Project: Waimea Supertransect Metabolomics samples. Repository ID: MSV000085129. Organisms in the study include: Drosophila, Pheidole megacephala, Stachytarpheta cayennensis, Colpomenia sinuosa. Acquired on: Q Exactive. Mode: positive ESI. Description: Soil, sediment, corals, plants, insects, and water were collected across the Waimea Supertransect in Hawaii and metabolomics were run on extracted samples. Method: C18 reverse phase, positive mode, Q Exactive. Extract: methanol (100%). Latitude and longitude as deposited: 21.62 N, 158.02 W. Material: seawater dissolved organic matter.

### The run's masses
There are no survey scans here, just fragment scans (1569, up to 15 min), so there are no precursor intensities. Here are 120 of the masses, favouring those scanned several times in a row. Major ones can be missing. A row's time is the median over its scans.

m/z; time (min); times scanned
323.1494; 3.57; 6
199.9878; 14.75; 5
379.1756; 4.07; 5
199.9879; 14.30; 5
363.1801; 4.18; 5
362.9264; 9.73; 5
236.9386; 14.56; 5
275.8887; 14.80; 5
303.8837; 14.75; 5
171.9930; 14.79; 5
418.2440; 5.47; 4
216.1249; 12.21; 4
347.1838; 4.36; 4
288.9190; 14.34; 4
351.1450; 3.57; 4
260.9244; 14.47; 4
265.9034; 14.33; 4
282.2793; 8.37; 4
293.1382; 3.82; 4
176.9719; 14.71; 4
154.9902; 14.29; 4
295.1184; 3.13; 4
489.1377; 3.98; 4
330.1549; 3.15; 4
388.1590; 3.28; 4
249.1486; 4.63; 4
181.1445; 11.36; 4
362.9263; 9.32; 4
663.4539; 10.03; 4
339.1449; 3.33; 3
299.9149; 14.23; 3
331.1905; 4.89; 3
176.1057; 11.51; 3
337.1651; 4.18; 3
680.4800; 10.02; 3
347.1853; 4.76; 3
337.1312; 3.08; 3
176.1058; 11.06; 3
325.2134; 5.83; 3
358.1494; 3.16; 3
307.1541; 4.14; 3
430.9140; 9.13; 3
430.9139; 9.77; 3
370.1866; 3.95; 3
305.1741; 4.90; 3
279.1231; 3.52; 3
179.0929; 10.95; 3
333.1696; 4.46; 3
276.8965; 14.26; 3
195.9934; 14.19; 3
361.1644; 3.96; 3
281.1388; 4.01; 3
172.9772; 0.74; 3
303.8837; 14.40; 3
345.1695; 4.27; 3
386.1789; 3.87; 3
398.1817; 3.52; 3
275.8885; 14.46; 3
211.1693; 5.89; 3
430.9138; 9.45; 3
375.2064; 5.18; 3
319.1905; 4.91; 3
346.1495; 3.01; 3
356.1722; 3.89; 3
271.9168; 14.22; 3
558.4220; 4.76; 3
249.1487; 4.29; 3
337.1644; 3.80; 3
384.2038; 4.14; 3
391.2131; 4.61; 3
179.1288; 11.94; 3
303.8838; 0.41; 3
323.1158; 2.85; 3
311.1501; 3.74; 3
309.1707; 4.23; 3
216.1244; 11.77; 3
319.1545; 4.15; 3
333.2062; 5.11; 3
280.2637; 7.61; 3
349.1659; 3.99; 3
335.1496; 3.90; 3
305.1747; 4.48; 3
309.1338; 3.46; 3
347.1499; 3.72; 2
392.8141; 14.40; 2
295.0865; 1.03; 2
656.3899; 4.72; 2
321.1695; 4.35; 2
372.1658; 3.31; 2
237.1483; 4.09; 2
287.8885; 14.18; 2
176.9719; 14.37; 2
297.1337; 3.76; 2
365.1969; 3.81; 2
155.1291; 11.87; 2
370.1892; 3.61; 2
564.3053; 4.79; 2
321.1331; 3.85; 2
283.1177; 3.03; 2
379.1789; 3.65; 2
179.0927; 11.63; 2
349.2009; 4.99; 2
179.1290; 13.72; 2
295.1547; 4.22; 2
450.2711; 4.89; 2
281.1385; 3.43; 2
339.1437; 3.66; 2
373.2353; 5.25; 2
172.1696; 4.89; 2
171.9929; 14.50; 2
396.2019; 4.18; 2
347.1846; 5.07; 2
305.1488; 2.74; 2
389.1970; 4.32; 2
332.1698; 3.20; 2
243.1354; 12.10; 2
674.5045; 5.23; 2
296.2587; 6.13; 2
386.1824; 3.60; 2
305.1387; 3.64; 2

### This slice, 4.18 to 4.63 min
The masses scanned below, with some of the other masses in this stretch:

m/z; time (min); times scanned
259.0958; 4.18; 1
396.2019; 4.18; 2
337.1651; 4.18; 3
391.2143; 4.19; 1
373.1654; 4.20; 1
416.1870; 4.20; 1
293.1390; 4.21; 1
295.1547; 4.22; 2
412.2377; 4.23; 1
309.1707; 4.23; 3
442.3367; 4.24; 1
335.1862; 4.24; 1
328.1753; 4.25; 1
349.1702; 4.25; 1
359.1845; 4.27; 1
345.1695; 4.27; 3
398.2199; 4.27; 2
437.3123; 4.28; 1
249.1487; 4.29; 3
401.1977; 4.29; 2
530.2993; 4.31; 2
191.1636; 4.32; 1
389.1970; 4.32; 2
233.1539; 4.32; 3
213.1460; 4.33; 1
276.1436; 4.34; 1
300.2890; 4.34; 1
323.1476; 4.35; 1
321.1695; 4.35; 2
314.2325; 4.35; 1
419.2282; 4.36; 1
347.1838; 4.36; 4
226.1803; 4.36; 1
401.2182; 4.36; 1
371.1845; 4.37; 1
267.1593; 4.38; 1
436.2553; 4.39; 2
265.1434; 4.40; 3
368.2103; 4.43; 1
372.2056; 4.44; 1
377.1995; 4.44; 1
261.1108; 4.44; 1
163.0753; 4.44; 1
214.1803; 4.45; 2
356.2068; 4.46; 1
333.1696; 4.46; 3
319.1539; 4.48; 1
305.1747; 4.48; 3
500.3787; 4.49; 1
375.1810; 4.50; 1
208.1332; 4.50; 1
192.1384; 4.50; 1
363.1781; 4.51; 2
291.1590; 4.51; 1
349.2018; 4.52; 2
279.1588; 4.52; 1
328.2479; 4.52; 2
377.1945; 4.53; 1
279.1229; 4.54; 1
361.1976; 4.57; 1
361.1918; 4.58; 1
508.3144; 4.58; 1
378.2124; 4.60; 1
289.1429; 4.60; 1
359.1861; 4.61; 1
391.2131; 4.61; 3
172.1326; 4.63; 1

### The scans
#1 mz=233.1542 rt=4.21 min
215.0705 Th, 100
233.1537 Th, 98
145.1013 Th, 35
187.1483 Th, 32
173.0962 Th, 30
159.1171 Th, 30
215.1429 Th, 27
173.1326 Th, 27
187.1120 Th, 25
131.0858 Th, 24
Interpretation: The ion is C15H21O2+. (p = 1.00).
Fragment ions: 131.0858 = C10H11+ (loss of C5H10O2); 145.1013 = C11H13+ (loss of C4H8O2); 159.1171 = C12H15+ (loss of C3H6O2); 173.0962 = C12H13O+ (loss of C3H8O); 173.1326 = C13H17+ (loss of C2H4O2); 187.1120 = C13H15O+ (loss of C2H6O); 187.1483 = C14H19+ (loss of CH2O2); 215.1429 = C15H19O+ (loss of H2O); 233.1537 = C15H21O2+ (precursor)

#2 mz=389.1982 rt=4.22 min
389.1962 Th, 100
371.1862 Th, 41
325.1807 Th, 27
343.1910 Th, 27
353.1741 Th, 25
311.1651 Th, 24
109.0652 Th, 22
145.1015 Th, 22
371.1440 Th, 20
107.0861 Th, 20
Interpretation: Tentative composition C22H29O6+. (p = 0.78).
Fragment ions: 107.0861 = C8H11+; 109.0652 = C7H9O+; 145.1015 = C11H13+; 311.1651 = C20H23O3+ (loss of C2H6O3); 325.1807 = C21H25O3+ (loss of CH2O2 + H2O); 343.1910 = C21H27O4+ (loss of CH2O2); 353.1741 = C22H25O4+ (loss of 2 H2O); 371.1862 = C22H27O5+ (loss of H2O); 389.1962 = C22H29O6+ (precursor)

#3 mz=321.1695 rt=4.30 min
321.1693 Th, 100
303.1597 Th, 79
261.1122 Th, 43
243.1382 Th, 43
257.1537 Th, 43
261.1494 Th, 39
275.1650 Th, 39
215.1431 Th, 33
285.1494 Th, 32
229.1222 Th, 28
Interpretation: The ion is C18H25O5+. (p = 0.99).
Fragment ions: 215.1431 = C15H19O+ (loss of C3H6O4); 229.1222 = C15H17O2+ (loss of C3H8O3); 243.1382 = C16H19O2+ (loss of C2H6O3); 257.1537 = C17H21O2+ (loss of CH2O2 + H2O); 261.1122 = C15H17O4+ (loss of C3H8O); 261.1494 = C16H21O3+ (loss of C2H4O2); 275.1650 = C17H23O3+ (loss of CH2O2); 285.1494 = C18H21O3+ (loss of 2 H2O); 303.1597 = C18H23O4+ (loss of H2O); 321.1693 = C18H25O5+ (precursor)

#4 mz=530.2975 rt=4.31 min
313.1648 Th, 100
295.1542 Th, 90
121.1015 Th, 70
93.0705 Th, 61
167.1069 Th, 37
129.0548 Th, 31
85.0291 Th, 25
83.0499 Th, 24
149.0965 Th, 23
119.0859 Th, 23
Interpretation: Candidate ion formulas, none certain: C26H44NO10+, score 0.46. Low-mass fragments fit 121.1015 C9H13+, 119.0859 C9H11+, 93.0705 C7H9+, 85.0291 C4H5O2+, 83.0499 C5H7O+.

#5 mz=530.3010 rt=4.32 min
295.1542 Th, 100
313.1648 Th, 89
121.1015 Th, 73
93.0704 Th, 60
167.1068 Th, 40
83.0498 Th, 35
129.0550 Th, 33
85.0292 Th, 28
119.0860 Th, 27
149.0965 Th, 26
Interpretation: Low-mass fragments fit 121.1015 C9H13+, 119.0860 C9H11+, 93.0704 C7H9+, 85.0292 C4H5O2+, 83.0498 C5H7O+.

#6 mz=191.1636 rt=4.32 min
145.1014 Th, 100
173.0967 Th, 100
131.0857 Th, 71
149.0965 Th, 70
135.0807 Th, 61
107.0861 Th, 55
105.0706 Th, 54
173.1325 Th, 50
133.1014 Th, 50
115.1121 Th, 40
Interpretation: Ion C10H23O3+, likely [M+H]+ of C10H22O3; structure open.

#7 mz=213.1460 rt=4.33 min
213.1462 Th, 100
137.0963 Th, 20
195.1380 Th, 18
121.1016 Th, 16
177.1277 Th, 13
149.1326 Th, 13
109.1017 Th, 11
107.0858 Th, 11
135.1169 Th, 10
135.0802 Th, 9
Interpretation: Appears at about the same time as scan 6, and together they fit one molecule, C10H22O3, as [M+H]+ there and [M+Na]+ here. The ion is then C10H22NaO3+.

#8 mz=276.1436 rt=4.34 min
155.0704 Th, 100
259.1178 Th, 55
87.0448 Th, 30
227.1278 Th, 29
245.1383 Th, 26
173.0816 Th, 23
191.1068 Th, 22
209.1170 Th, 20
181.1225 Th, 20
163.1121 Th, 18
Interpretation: The ion is C12H22NO6+. (p = 0.98).
Fragment ions: 87.0448 = C4H7O2+ (loss of C8H15NO4); 155.0704 = C8H11O3+ (loss of C4H11NO3); 163.1121 = C11H15O+; 173.0816 = C8H13O4+ (loss of C4H9NO2); 181.1225 = C11H17O2+ (loss of CH5NO4); 259.1178 = C12H19O6+ (loss of NH3)

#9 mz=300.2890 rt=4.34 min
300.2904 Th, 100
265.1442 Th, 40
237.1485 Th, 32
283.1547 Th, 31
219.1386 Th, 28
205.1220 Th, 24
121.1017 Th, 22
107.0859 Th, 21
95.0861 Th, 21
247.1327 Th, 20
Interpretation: Tentative composition C18H38NO2+.

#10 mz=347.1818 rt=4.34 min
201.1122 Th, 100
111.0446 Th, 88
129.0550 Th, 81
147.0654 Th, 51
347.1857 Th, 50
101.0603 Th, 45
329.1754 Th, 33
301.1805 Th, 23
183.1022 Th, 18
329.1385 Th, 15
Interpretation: Tentative composition C18H28NaO5+. This spectrum alone may not be enough to confirm it. (p = 0.63).
Fragment ions: 101.0603 = C5H9O2+; 111.0446 = C6H7O2+; 129.0550 = C6H9O3+; 147.0654 = C6H11O4+; 183.1022 = C10H15O3+ (loss of C8H13NaO2); 201.1122 = C10H17O4+ (loss of C8H11NaO); 329.1754 = C18H26NaO4+ (loss of H2O); 347.1857 = C18H28NaO5+ (precursor)

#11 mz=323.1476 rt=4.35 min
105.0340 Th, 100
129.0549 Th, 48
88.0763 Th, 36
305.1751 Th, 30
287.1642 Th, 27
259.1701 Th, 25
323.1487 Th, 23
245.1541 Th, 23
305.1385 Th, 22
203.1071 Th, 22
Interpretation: Ion C17H23O6+, likely [M+H]+ of C17H22O6; structure open. A better scan would help confirm this. (p = 0.73).
Fragment ions: 105.0340 = C7H5O+; 129.0549 = C6H9O3+ (loss of C11H14O3); 203.1071 = C13H15O2+ (loss of C4H8O4); 245.1541 = C16H21O2+ (loss of CH2O4); 305.1385 = C17H21O5+ (loss of H2O); 323.1487 = C17H23O6+ (precursor)

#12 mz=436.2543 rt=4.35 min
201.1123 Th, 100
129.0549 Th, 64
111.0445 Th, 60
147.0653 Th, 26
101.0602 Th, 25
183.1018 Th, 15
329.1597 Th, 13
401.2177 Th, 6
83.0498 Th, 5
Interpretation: [M+NH4]+ of C20H34O9, probably (AA-BD)2 linear, O=C(O)CCCCC(=O)OCCCCOC(=O)CCCCC(=O)OCCCCO. (p = 0.82). Class: Hydroxy acids and derivatives.
Possible structures for C20H34O9 [M+NH4]+ (probability): (AA-BD)2 linear, O=C(O)CCCCC(=O)OCCCCOC(=O)CCCCC(=O)OCCCCO: 0.82; something else: 0.18
Fragment ions: 83.0498 = C5H7O+; 101.0602 = C5H9O2+ (*CCCCC(=O)O); 111.0445 = C6H7O2+; 129.0549 = C6H9O3+; 147.0653 = C6H11O4+ (*OC(=O)CCCCC(=O)O); 183.1018 = C10H15O3+; 201.1123 = C10H17O4+; 401.2177 = C20H33O8+ (loss of H2O + NH3)

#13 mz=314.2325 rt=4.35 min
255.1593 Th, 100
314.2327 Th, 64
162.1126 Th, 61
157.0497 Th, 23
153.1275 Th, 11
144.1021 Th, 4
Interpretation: The ion is C17H32NO4+. (p = 1.00). Class: Fatty Acyls.
Fragment ions: 144.1021 = C7H14NO2+ (loss of C10H18O2); 153.1275 = C10H17O+ (loss of C7H15NO3); 157.0497 = C7H9O4+ (loss of C10H23N); 162.1126 = C7H16NO3+ (loss of C10H16O); 255.1593 = C14H23O4+ (loss of C3H9N); 314.2327 = C17H32NO4+ (precursor)

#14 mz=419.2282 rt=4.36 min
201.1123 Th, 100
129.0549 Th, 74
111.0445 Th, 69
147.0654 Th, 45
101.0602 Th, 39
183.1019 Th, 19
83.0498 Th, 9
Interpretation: Elutes with scan 12, and together they fit one molecule, C20H34O9, as [M+NH4]+ there and [M+H]+ here. Tentatively (AA-BD)2 linear, O=C(O)CCCCC(=O)OCCCCOC(=O)CCCCC(=O)OCCCCO (C20H34O9, [M+H]+). (p = 0.61). Class: Hydroxy acids and derivatives.
Possible structures for C20H34O9 [M+H]+ (probability): (AA-BD)2 linear, O=C(O)CCCCC(=O)OCCCCOC(=O)CCCCC(=O)OCCCCO: 0.61; something else: 0.39
Fragment ions: 83.0498 = C5H7O+; 101.0602 = C5H9O2+; 111.0445 = C6H7O2+; 129.0549 = C6H9O3+; 147.0654 = C6H11O4+; 183.1019 = C10H15O3+; 201.1123 = C10H17O4+

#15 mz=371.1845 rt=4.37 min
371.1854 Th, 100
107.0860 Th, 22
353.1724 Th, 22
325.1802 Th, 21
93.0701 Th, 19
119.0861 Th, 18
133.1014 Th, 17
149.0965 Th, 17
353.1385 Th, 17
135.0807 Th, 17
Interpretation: Tentative composition C22H27O5+. (p = 0.60).
Fragment ions: 93.0701 = C7H9+; 107.0860 = C8H11+; 119.0861 = C9H11+; 133.1014 = C10H13+; 135.0807 = C9H11O+; 149.0965 = C10H13O+; 325.1802 = C21H25O3+ (loss of CH2O2); 371.1854 = C22H27O5+ (precursor)

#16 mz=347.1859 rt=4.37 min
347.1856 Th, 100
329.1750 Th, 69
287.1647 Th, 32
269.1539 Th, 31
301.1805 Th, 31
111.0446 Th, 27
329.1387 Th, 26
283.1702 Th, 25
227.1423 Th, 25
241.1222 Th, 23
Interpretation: The ion is C20H27O5+. (p = 0.99).
Fragment ions: 111.0446 = C6H7O2+; 241.1222 = C16H17O2+ (loss of C4H10O3); 269.1539 = C18H21O2+ (loss of C2H6O3); 283.1702 = C19H23O2+ (loss of CH2O2 + H2O); 287.1647 = C18H23O3+ (loss of C2H4O2); 301.1805 = C19H25O3+ (loss of CH2O2); 329.1750 = C20H25O4+ (loss of H2O); 347.1856 = C20H27O5+ (precursor)

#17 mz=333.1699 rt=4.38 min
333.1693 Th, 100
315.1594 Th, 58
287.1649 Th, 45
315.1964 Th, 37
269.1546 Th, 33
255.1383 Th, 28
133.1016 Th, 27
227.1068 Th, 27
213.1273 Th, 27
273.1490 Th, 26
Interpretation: The ion is C19H25O5+. (p = 1.00).
Fragment ions: 133.1016 = C10H13+; 213.1273 = C15H17O+ (loss of C4H8O4); 227.1068 = C15H15O2+ (loss of C4H10O3); 255.1383 = C17H19O2+ (loss of C2H6O3); 269.1546 = C18H21O2+ (loss of CH2O2 + H2O); 273.1490 = C17H21O3+ (loss of C2H4O2); 287.1649 = C18H23O3+ (loss of CH2O2); 315.1594 = C19H23O4+ (loss of H2O); 333.1693 = C19H25O5+ (precursor)

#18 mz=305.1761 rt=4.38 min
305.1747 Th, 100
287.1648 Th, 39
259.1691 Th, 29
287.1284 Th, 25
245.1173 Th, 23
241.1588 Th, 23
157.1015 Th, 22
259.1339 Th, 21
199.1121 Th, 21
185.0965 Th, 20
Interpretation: The ion is C18H25O4+. (p = 1.00).
Fragment ions: 157.1015 = C12H13+ (loss of C6H12O4); 185.0965 = C13H13O+ (loss of C5H12O3); 199.1121 = C14H15O+ (loss of C4H10O3); 241.1588 = C17H21O+ (loss of CH2O2 + H2O); 245.1173 = C15H17O3+ (loss of C3H8O); 259.1339 = C16H19O3+ (loss of C2H6O); 259.1691 = C17H23O2+ (loss of CH2O2); 287.1648 = C18H23O3+ (loss of H2O); 305.1747 = C18H25O4+ (precursor)

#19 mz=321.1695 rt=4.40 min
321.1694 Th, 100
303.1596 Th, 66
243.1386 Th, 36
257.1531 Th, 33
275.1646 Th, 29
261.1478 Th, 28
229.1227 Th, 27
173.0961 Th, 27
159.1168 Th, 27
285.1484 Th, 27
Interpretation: The ion is C18H25O5+. (p = 1.00).
Fragment ions: 159.1168 = C12H15+ (loss of C6H10O5); 173.0961 = C12H13O+ (loss of C6H12O4); 229.1227 = C15H17O2+ (loss of C3H8O3); 243.1386 = C16H19O2+ (loss of C2H6O3); 257.1531 = C17H21O2+ (loss of CH2O2 + H2O); 275.1646 = C17H23O3+ (loss of CH2O2); 285.1484 = C18H21O3+ (loss of 2 H2O); 303.1596 = C18H23O4+ (loss of H2O); 321.1694 = C18H25O5+ (precursor)

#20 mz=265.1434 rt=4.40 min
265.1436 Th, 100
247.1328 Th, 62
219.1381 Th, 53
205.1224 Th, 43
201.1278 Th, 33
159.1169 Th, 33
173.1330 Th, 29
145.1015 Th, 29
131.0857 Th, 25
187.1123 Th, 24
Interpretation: The ion is C15H21O4+. (p = 1.00).
Fragment ions: 131.0857 = C10H11+ (loss of C5H10O4); 145.1015 = C11H13+ (loss of C4H8O4); 159.1169 = C12H15+ (loss of C3H6O4); 173.1330 = C13H17+ (loss of C2H4O4); 187.1123 = C13H15O+ (loss of C2H6O3); 201.1278 = C14H17O+ (loss of CH2O2 + H2O); 205.1224 = C13H17O2+ (loss of C2H4O2); 219.1381 = C14H19O2+ (loss of CH2O2); 247.1328 = C15H19O3+ (loss of H2O); 265.1436 = C15H21O4+ (precursor)

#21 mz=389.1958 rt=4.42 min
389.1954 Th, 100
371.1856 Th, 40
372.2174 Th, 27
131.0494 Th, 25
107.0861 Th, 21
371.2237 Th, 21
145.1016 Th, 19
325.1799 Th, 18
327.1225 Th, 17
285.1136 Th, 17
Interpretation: [M+H]+ of C22H28O6, probably Quassin, COC1=CC(C)C2CC3OC(=O)CC4C(C)=C(OC)C(=O)C(C2(C)C1=O)C34C. (p = 0.77).
Possible structures for C22H28O6 [M+H]+ (probability): Quassin, COC1=CC(C)C2CC3OC(=O)CC4C(C)=C(OC)C(=O)C(C2(C)C1=O)C34C: 0.77; COC1=CC(C)C2CC3OC(=O)C=C4C(C)C5OCOC5C(C43C)C2(C)C1=O: 0.04; something else: 0.19
Fragment ions: 107.0861 = C8H11+; 131.0494 = C9H7O+; 145.1016 = C11H13+; 285.1136 = C17H17O4+ (loss of C5H12O2); 325.1799 = C21H25O3+ (loss of CH2O2 + H2O); 327.1225 = C19H19O5+; 371.1856 = C22H27O5+ (loss of H2O); 389.1954 = C22H29O6+ (precursor)

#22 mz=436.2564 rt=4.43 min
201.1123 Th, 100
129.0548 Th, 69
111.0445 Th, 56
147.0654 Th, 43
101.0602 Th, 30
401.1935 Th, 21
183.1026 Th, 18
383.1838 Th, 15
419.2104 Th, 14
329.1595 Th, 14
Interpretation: [M+NH4]+ of C20H34O9, probably (AA-BD)2 linear, O=C(O)CCCCC(=O)OCCCCOC(=O)CCCCC(=O)OCCCCO. (p = 0.75).
Possible structures for C20H34O9 [M+NH4]+ (probability): (AA-BD)2 linear, O=C(O)CCCCC(=O)OCCCCOC(=O)CCCCC(=O)OCCCCO: 0.75; something else: 0.25
Fragment ions: 101.0602 = C5H9O2+ (*CCCCC(=O)O); 111.0445 = C6H7O2+; 129.0548 = C6H9O3+; 147.0654 = C6H11O4+ (*OC(=O)CCCCC(=O)O); 183.1026 = C10H15O3+; 201.1123 = C10H17O4+

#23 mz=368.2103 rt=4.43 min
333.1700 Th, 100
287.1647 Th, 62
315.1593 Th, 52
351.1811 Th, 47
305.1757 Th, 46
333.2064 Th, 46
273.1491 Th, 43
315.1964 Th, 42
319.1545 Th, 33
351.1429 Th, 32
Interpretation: Probably not a sample metabolite as such: calcium adduct ion, CaC18H34NO4+. (p = 0.53)

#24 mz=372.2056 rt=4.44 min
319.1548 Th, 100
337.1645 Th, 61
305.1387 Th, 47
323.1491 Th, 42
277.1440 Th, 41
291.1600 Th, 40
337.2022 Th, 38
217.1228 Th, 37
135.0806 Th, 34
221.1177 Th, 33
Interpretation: No annotation.

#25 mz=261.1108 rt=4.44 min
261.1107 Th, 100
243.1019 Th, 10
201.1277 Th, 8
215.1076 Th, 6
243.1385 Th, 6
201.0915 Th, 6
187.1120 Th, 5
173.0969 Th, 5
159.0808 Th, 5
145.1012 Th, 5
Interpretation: Ion C13H18NaO4+, likely [M+Na]+ of C13H18O4; structure open. (p = 0.79).
Fragment ions: 145.1012 = C11H13+ (loss of C2H5NaO4); 159.0808 = C11H11O+; 173.0969 = C12H13O+; 187.1120 = C13H15O+; 201.0915 = C13H13O2+; 261.1107 = C13H18NaO4+ (precursor)

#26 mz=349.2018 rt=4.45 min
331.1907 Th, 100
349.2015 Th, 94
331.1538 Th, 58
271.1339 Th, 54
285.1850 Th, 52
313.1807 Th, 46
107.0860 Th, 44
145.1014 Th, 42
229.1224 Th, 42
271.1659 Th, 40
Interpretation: Ion C20H29O5+, likely [M+H]+ of C20H28O5; structure open. (p = 0.86).
Fragment ions: 107.0860 = C8H11+; 145.1014 = C11H13+; 229.1224 = C15H17O2+ (loss of C5H12O3); 271.1339 = C17H19O3+; 285.1850 = C19H25O2+ (loss of CH2O2 + H2O); 313.1807 = C20H25O3+ (loss of 2 H2O); 331.1907 = C20H27O4+ (loss of H2O); 349.2015 = C20H29O5+ (precursor)

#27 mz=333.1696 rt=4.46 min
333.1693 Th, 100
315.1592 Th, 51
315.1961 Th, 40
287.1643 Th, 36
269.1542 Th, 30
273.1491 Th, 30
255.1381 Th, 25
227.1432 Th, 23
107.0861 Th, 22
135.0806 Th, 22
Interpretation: The ion is C19H25O5+. (p = 1.00).
Fragment ions: 107.0861 = C8H11+; 135.0806 = C9H11O+ (loss of C10H14O4); 227.1432 = C16H19O+ (loss of C3H6O4); 255.1381 = C17H19O2+ (loss of C2H6O3); 269.1542 = C18H21O2+ (loss of CH2O2 + H2O); 273.1491 = C17H21O3+ (loss of C2H4O2); 287.1643 = C18H23O3+ (loss of CH2O2); 315.1592 = C19H23O4+ (loss of H2O); 333.1693 = C19H25O5+ (precursor)

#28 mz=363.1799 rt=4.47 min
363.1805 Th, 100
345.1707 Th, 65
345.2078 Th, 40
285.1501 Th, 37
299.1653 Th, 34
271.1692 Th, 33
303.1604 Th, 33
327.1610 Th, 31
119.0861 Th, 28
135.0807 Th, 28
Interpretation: Ion C20H27O6+, likely [M+H]+ of C20H26O6; structure open. (p = 0.71).
Fragment ions: 119.0861 = C9H11+; 135.0807 = C9H11O+; 271.1692 = C18H23O2+ (loss of C2H4O4); 285.1501 = C18H21O3+ (loss of C2H6O3); 299.1653 = C19H23O3+ (loss of CH2O2 + H2O); 303.1604 = C18H23O4+ (loss of C2H4O2); 327.1610 = C20H23O4+ (loss of 2 H2O); 345.1707 = C20H25O5+ (loss of H2O); 363.1805 = C20H27O6+ (precursor)

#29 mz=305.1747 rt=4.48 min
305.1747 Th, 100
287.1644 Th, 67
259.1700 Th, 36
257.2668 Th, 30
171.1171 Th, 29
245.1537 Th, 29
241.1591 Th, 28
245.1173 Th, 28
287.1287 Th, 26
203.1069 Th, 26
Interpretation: The ion is C18H25O4+. (p = 1.00).
Fragment ions: 171.1171 = C13H15+ (loss of C5H10O4); 203.1069 = C13H15O2+ (loss of C5H10O2); 241.1591 = C17H21O+ (loss of CH2O2 + H2O); 245.1173 = C15H17O3+ (loss of C3H8O); 245.1537 = C16H21O2+ (loss of C2H4O2); 259.1700 = C17H23O2+ (loss of CH2O2); 287.1644 = C18H23O3+ (loss of H2O); 305.1747 = C18H25O4+ (precursor)

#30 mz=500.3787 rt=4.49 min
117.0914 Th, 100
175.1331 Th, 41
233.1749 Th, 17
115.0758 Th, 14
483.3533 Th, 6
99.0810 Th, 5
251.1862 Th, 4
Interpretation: Tentatively PPG (8), CC(O)COC(C)COC(C)COC(C)COC(C)COC(C)COC(C)COC(C)CO (C24H50O9, [M+NH4]+). (p = 0.64). Class: Organooxygen compounds.
Possible structures for C24H50O9 [M+NH4]+ (probability): PPG (8), CC(O)COC(C)COC(C)COC(C)COC(C)COC(C)COC(C)COC(C)CO: 0.64; OCCCOCCCOCCCOCCCOCCCOCCCOCCCOCCCO: 0.05; CC(O)COC(C)COC(C)COC(C)COCC(C)OCC(C)OCC(C)OCC(C)O: 0.04; something else: 0.27
Fragment ions: 99.0810 = C6H11O+; 115.0758 = C6H11O2+; 117.0914 = C6H13O2+; 175.1331 = C9H19O3+; 233.1749 = C12H25O4+; 251.1862 = C12H27O5+; 483.3533 = C24H51O9+ (loss of NH3)

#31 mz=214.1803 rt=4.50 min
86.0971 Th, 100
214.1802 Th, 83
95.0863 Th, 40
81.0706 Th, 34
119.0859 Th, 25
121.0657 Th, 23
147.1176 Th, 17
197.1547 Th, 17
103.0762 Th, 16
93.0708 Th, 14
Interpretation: The ion is C12H24NO2+. (p = 1.00).
Fragment ions: 81.0706 = C6H9+ (loss of C6H15NO2); 86.0971 = C5H12N+ (loss of C7H12O2); 93.0708 = C7H9+; 95.0863 = C7H11+ (loss of C5H13NO2); 103.0762 = C5H11O2+ (loss of C7H13N); 119.0859 = C9H11+; 147.1176 = C11H15+; 197.1547 = C12H21O2+ (loss of NH3); 214.1802 = C12H24NO2+ (precursor)

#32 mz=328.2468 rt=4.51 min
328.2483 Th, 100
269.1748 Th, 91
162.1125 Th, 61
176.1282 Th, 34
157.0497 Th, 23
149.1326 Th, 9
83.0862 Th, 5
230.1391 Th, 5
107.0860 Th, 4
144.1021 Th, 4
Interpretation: Ion C18H34NO4+, likely [M]+ of C18H34NO4; structure open. (p = 0.82).
Fragment ions: 83.0862 = C6H11+; 107.0860 = C8H11+; 144.1021 = C7H14NO2+ (loss of C11H20O2); 149.1326 = C11H17+ (loss of C7H17NO4); 157.0497 = C7H9O4+ (loss of C11H25N); 162.1125 = C7H16NO3+ (loss of C11H18O); 176.1282 = C8H18NO3+ (loss of C10H16O); 230.1391 = C11H20NO4+ (loss of C7H14); 269.1748 = C15H25O4+ (loss of C3H9N); 328.2483 = C18H34NO4+ (precursor)

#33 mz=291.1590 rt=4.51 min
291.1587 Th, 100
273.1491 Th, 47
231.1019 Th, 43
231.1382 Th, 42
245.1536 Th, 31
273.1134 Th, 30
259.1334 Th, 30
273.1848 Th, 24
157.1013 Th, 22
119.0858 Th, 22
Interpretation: Level 3: related to the [M+H]+ ion of parthenolide, C=C1C(=O)OC2C1CCC(C)=CCCC1(C)OC21, with +C2H2O (+42.0106 Da). That gives C17H22O4 ([M+H]+). The formula is firmer than the structure.
Fragment ions: 119.0858 = C9H11+ (loss of C8H12O4); 157.1013 = C12H13+ (loss of C5H10O4); 231.1019 = C14H15O3+ (loss of C3H8O); 231.1382 = C15H19O2+ (loss of C2H4O2); 245.1536 = C16H21O2+ (loss of CH2O2); 273.1491 = C17H21O3+ (loss of H2O); 291.1587 = C17H23O4+ (precursor)

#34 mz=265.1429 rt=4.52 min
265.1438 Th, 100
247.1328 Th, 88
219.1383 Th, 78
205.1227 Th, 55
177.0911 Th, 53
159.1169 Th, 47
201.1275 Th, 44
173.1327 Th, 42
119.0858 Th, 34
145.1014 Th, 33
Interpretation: Tentatively CC(C(=O)O)=C1CCC2(C)CCC(=O)C(C)C2C1=O or a related isomer (C15H20O4, [M+H]+). (p = 0.53).
Fragment ions: 119.0858 = C9H11+ (loss of C6H10O4); 145.1014 = C11H13+ (loss of C4H8O4); 159.1169 = C12H15+ (loss of C3H6O4); 173.1327 = C13H17+ (loss of C2H4O4); 177.0911 = C11H13O2+ (loss of C4H8O2); 201.1275 = C14H17O+ (loss of CH2O2 + H2O); 205.1227 = C13H17O2+ (loss of C2H4O2); 219.1383 = C14H19O2+ (loss of CH2O2); 247.1328 = C15H19O3+ (loss of H2O); 265.1438 = C15H21O4+ (precursor)

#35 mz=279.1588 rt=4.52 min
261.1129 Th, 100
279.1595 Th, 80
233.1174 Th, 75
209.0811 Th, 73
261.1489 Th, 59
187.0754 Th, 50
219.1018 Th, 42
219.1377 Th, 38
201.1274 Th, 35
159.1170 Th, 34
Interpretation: The ion is C16H23O4+. (p = 0.99).
Fragment ions: 159.1170 = C12H15+ (loss of C4H8O4); 201.1274 = C14H17O+ (loss of C2H6O3); 209.0811 = C11H13O4+ (loss of C5H10); 219.1018 = C13H15O3+ (loss of C3H8O); 219.1377 = C14H19O2+ (loss of C2H4O2); 233.1174 = C14H17O3+ (loss of C2H6O); 261.1489 = C16H21O3+ (loss of H2O); 279.1595 = C16H23O4+ (precursor)

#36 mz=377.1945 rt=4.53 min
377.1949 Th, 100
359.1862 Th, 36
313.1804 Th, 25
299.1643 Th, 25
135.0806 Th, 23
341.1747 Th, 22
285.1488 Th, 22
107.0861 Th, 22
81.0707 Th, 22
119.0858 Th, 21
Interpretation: Ion C21H29O6+, likely [M+H]+ of C21H28O6; structure open. (p = 0.88). Class: Prenol lipids.
Fragment ions: 81.0707 = C6H9+; 107.0861 = C8H11+; 119.0858 = C9H11+; 135.0806 = C9H11O+; 285.1488 = C18H21O3+ (loss of C3H8O3); 299.1643 = C19H23O3+ (loss of C2H6O3); 313.1804 = C20H25O3+ (loss of CH2O2 + H2O); 341.1747 = C21H25O4+ (loss of 2 H2O); 359.1862 = C21H27O5+ (loss of H2O); 377.1949 = C21H29O6+ (precursor)

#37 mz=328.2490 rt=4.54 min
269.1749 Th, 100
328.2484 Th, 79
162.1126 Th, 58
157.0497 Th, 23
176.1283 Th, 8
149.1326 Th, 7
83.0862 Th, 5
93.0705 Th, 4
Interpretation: Ion C18H34NO4+, likely [M]+ of C18H34NO4; structure open. (p = 0.82).
Fragment ions: 83.0862 = C6H11+; 93.0705 = C7H9+; 149.1326 = C11H17+ (loss of C7H17NO4); 157.0497 = C7H9O4+ (loss of C11H25N); 162.1126 = C7H16NO3+ (loss of C11H18O); 176.1283 = C8H18NO3+ (loss of C10H16O); 269.1749 = C15H25O4+ (loss of C3H9N); 328.2484 = C18H34NO4+ (precursor)

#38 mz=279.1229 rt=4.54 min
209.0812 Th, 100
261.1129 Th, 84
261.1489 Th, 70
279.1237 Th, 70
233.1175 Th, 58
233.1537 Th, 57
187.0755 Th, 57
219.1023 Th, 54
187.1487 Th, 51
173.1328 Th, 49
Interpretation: The ion is C15H19O5+. (p = 1.00).
Fragment ions: 173.1328 = C13H17+ (loss of C2H2O5); 187.0755 = C12H11O2+ (loss of C3H8O3); 209.0812 = C11H13O4+ (loss of C4H6O); 219.1023 = C13H15O3+ (loss of C2H4O2); 233.1175 = C14H17O3+ (loss of CH2O2); 261.1129 = C15H17O4+ (loss of H2O); 279.1237 = C15H19O5+ (precursor)

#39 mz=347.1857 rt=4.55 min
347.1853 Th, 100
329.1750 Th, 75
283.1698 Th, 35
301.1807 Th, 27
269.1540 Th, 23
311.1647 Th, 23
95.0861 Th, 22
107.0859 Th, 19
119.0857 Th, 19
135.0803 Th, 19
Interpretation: The ion is C20H27O5+. (p = 0.99).
Fragment ions: 95.0861 = C7H11+; 107.0859 = C8H11+; 119.0857 = C9H11+; 135.0803 = C9H11O+; 269.1540 = C18H21O2+ (loss of C2H6O3); 283.1698 = C19H23O2+ (loss of CH2O2 + H2O); 301.1807 = C19H25O3+ (loss of CH2O2); 311.1647 = C20H23O3+ (loss of 2 H2O); 329.1750 = C20H25O4+ (loss of H2O); 347.1853 = C20H27O5+ (precursor)

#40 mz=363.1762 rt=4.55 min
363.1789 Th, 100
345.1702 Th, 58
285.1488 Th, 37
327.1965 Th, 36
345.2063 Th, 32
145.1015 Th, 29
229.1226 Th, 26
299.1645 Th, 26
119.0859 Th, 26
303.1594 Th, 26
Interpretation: Ion C18H28NaO6+, likely [M+Na]+ of C18H28O6; structure open. A better scan would help confirm this. (p = 0.84).
Fragment ions: 119.0859 = C9H11+; 145.1015 = C11H13+; 229.1226 = C15H17O2+; 299.1645 = C17H24NaO3+ (loss of CH2O2 + H2O); 345.1702 = C18H26NaO5+ (loss of H2O); 363.1789 = C18H28NaO6+ (precursor)

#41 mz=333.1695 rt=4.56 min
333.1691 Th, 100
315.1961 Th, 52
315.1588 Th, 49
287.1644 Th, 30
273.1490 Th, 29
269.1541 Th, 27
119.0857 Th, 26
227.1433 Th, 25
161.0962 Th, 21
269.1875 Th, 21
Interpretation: The ion is C19H25O5+. (p = 1.00).
Fragment ions: 119.0857 = C9H11+; 161.0962 = C11H13O+ (loss of C8H12O4); 227.1433 = C16H19O+ (loss of C3H6O4); 269.1541 = C18H21O2+ (loss of CH2O2 + H2O); 273.1490 = C17H21O3+ (loss of C2H4O2); 287.1644 = C18H23O3+ (loss of CH2O2); 315.1588 = C19H23O4+ (loss of H2O); 333.1691 = C19H25O5+ (precursor)

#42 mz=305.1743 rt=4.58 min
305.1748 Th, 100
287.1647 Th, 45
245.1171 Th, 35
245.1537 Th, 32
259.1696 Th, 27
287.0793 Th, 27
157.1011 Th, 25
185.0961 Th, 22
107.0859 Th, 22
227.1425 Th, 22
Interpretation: The ion is C18H25O4+. (p = 1.00).
Fragment ions: 107.0859 = C8H11+ (loss of C10H14O4); 157.1011 = C12H13+ (loss of C6H12O4); 185.0961 = C13H13O+ (loss of C5H12O3); 245.1171 = C15H17O3+ (loss of C3H8O); 245.1537 = C16H21O2+ (loss of C2H4O2); 259.1696 = C17H23O2+ (loss of CH2O2); 287.1647 = C18H23O3+ (loss of H2O); 305.1748 = C18H25O4+ (precursor)

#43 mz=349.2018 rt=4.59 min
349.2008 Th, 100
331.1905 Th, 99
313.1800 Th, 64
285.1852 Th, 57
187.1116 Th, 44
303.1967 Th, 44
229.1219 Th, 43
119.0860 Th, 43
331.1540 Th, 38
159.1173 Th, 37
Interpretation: The ion is C20H29O5+. (p = 1.00).
Fragment ions: 119.0860 = C9H11+; 159.1173 = C12H15+ (loss of C8H14O5); 187.1116 = C13H15O+ (loss of C7H14O4); 229.1219 = C15H17O2+ (loss of C5H12O3); 285.1852 = C19H25O2+ (loss of CH2O2 + H2O); 303.1967 = C19H27O3+ (loss of CH2O2); 313.1800 = C20H25O3+ (loss of 2 H2O); 331.1905 = C20H27O4+ (loss of H2O); 349.2008 = C20H29O5+ (precursor)

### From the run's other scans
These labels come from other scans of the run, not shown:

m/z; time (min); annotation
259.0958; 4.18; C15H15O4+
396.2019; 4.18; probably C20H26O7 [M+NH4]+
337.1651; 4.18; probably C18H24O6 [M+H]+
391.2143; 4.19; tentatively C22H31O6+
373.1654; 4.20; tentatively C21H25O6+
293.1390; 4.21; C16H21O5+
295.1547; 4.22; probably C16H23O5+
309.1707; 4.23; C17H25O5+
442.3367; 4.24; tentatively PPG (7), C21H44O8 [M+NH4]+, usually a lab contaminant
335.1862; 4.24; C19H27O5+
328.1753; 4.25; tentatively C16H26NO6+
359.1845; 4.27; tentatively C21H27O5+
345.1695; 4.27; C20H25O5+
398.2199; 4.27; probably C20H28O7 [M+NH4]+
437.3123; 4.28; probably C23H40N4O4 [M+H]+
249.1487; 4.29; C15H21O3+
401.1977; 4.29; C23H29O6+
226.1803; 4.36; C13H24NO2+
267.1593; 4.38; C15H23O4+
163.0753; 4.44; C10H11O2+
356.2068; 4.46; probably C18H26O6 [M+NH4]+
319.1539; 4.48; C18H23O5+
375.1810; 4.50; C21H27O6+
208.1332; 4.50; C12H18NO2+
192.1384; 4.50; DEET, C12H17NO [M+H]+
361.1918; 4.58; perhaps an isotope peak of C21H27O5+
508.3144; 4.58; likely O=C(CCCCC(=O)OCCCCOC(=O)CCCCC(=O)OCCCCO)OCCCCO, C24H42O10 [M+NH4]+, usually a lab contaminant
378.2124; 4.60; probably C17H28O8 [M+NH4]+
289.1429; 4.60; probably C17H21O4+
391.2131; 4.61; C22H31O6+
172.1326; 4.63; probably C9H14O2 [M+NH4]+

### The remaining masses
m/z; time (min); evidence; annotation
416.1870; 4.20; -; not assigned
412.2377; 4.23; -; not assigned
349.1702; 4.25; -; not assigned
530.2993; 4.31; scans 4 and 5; not assigned
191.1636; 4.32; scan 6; probably C10H22O3 [M+H]+
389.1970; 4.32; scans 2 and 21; likely Quassin, C22H28O6 [M+H]+
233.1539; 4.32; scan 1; C15H21O2+
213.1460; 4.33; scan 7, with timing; probably [M+Na]+ of the molecule that gives 191.1636 (C10H22O3)
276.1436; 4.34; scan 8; C12H22NO6+
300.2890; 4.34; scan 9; tentatively C18H38NO2+
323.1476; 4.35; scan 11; probably C17H22O6 [M+H]+
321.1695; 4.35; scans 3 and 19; C18H25O5+
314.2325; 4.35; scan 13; C17H32NO4+
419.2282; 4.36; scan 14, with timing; probably [M+H]+ of the molecule that gives 436.2553 (likely (AA-BD)2 linear), usually a lab contaminant
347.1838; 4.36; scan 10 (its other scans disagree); tentatively C18H28NaO5+
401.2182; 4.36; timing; probably [M+H-H2O]+ of the molecule that gives 436.2553 (likely (AA-BD)2 linear), usually a lab contaminant
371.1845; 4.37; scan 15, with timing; probably [M+H-H2O]+ of the molecule that gives 389.1970 (likely Quassin)
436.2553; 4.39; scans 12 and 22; likely (AA-BD)2 linear, C20H34O9 [M+NH4]+, usually a lab contaminant
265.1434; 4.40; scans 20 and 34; tentatively CC(C(=O)O)=C1CCC2(C)CCC(=O)C(C)C2C1=O or an isomer, C15H20O4 [M+H]+
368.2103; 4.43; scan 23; probably a calcium adduct ion
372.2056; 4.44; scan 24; not assigned
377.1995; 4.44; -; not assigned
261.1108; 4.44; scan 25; probably C13H18O4 [M+Na]+
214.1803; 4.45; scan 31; C12H24NO2+
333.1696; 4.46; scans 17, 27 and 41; C19H25O5+
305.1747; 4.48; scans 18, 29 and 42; C18H25O4+
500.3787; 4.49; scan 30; tentatively PPG (8), C24H50O9 [M+NH4]+, usually a lab contaminant
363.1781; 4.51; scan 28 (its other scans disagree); probably C20H26O6 [M+H]+
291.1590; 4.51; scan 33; probably C17H22O4 [M+H]+
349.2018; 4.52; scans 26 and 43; probably C20H28O5 [M+H]+
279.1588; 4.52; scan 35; C16H23O4+
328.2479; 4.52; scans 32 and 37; probably C18H34NO4 [M]+
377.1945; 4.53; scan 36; probably C21H28O6 [M+H]+
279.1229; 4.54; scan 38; C15H19O5+
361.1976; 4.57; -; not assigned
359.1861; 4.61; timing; probably [M+H-H2O]+ of the molecule that gives 377.1945 (C21H28O6)

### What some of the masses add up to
- At 4.32 min, 2 masses probably come from one molecule, C10H22O3: 191.1636 [M+H]+ and 213.1460 [M+Na]+.
- At 4.32 min, 2 masses probably come from one molecule, likely Quassin (C22H28O6): 389.1970 [M+H]+ and 371.1845 [M+H-H2O]+.
- At 4.39 min, 3 masses probably come from one molecule, likely (AA-BD)2 linear (C20H34O9), usually a lab contaminant: 436.2553 [M+NH4]+, 419.2282 [M+H]+ and 401.2182 [M+H-H2O]+.
- At 4.53 min, 2 masses probably come from one molecule, C21H28O6: 377.1945 [M+H]+ and 359.1861 [M+H-H2O]+.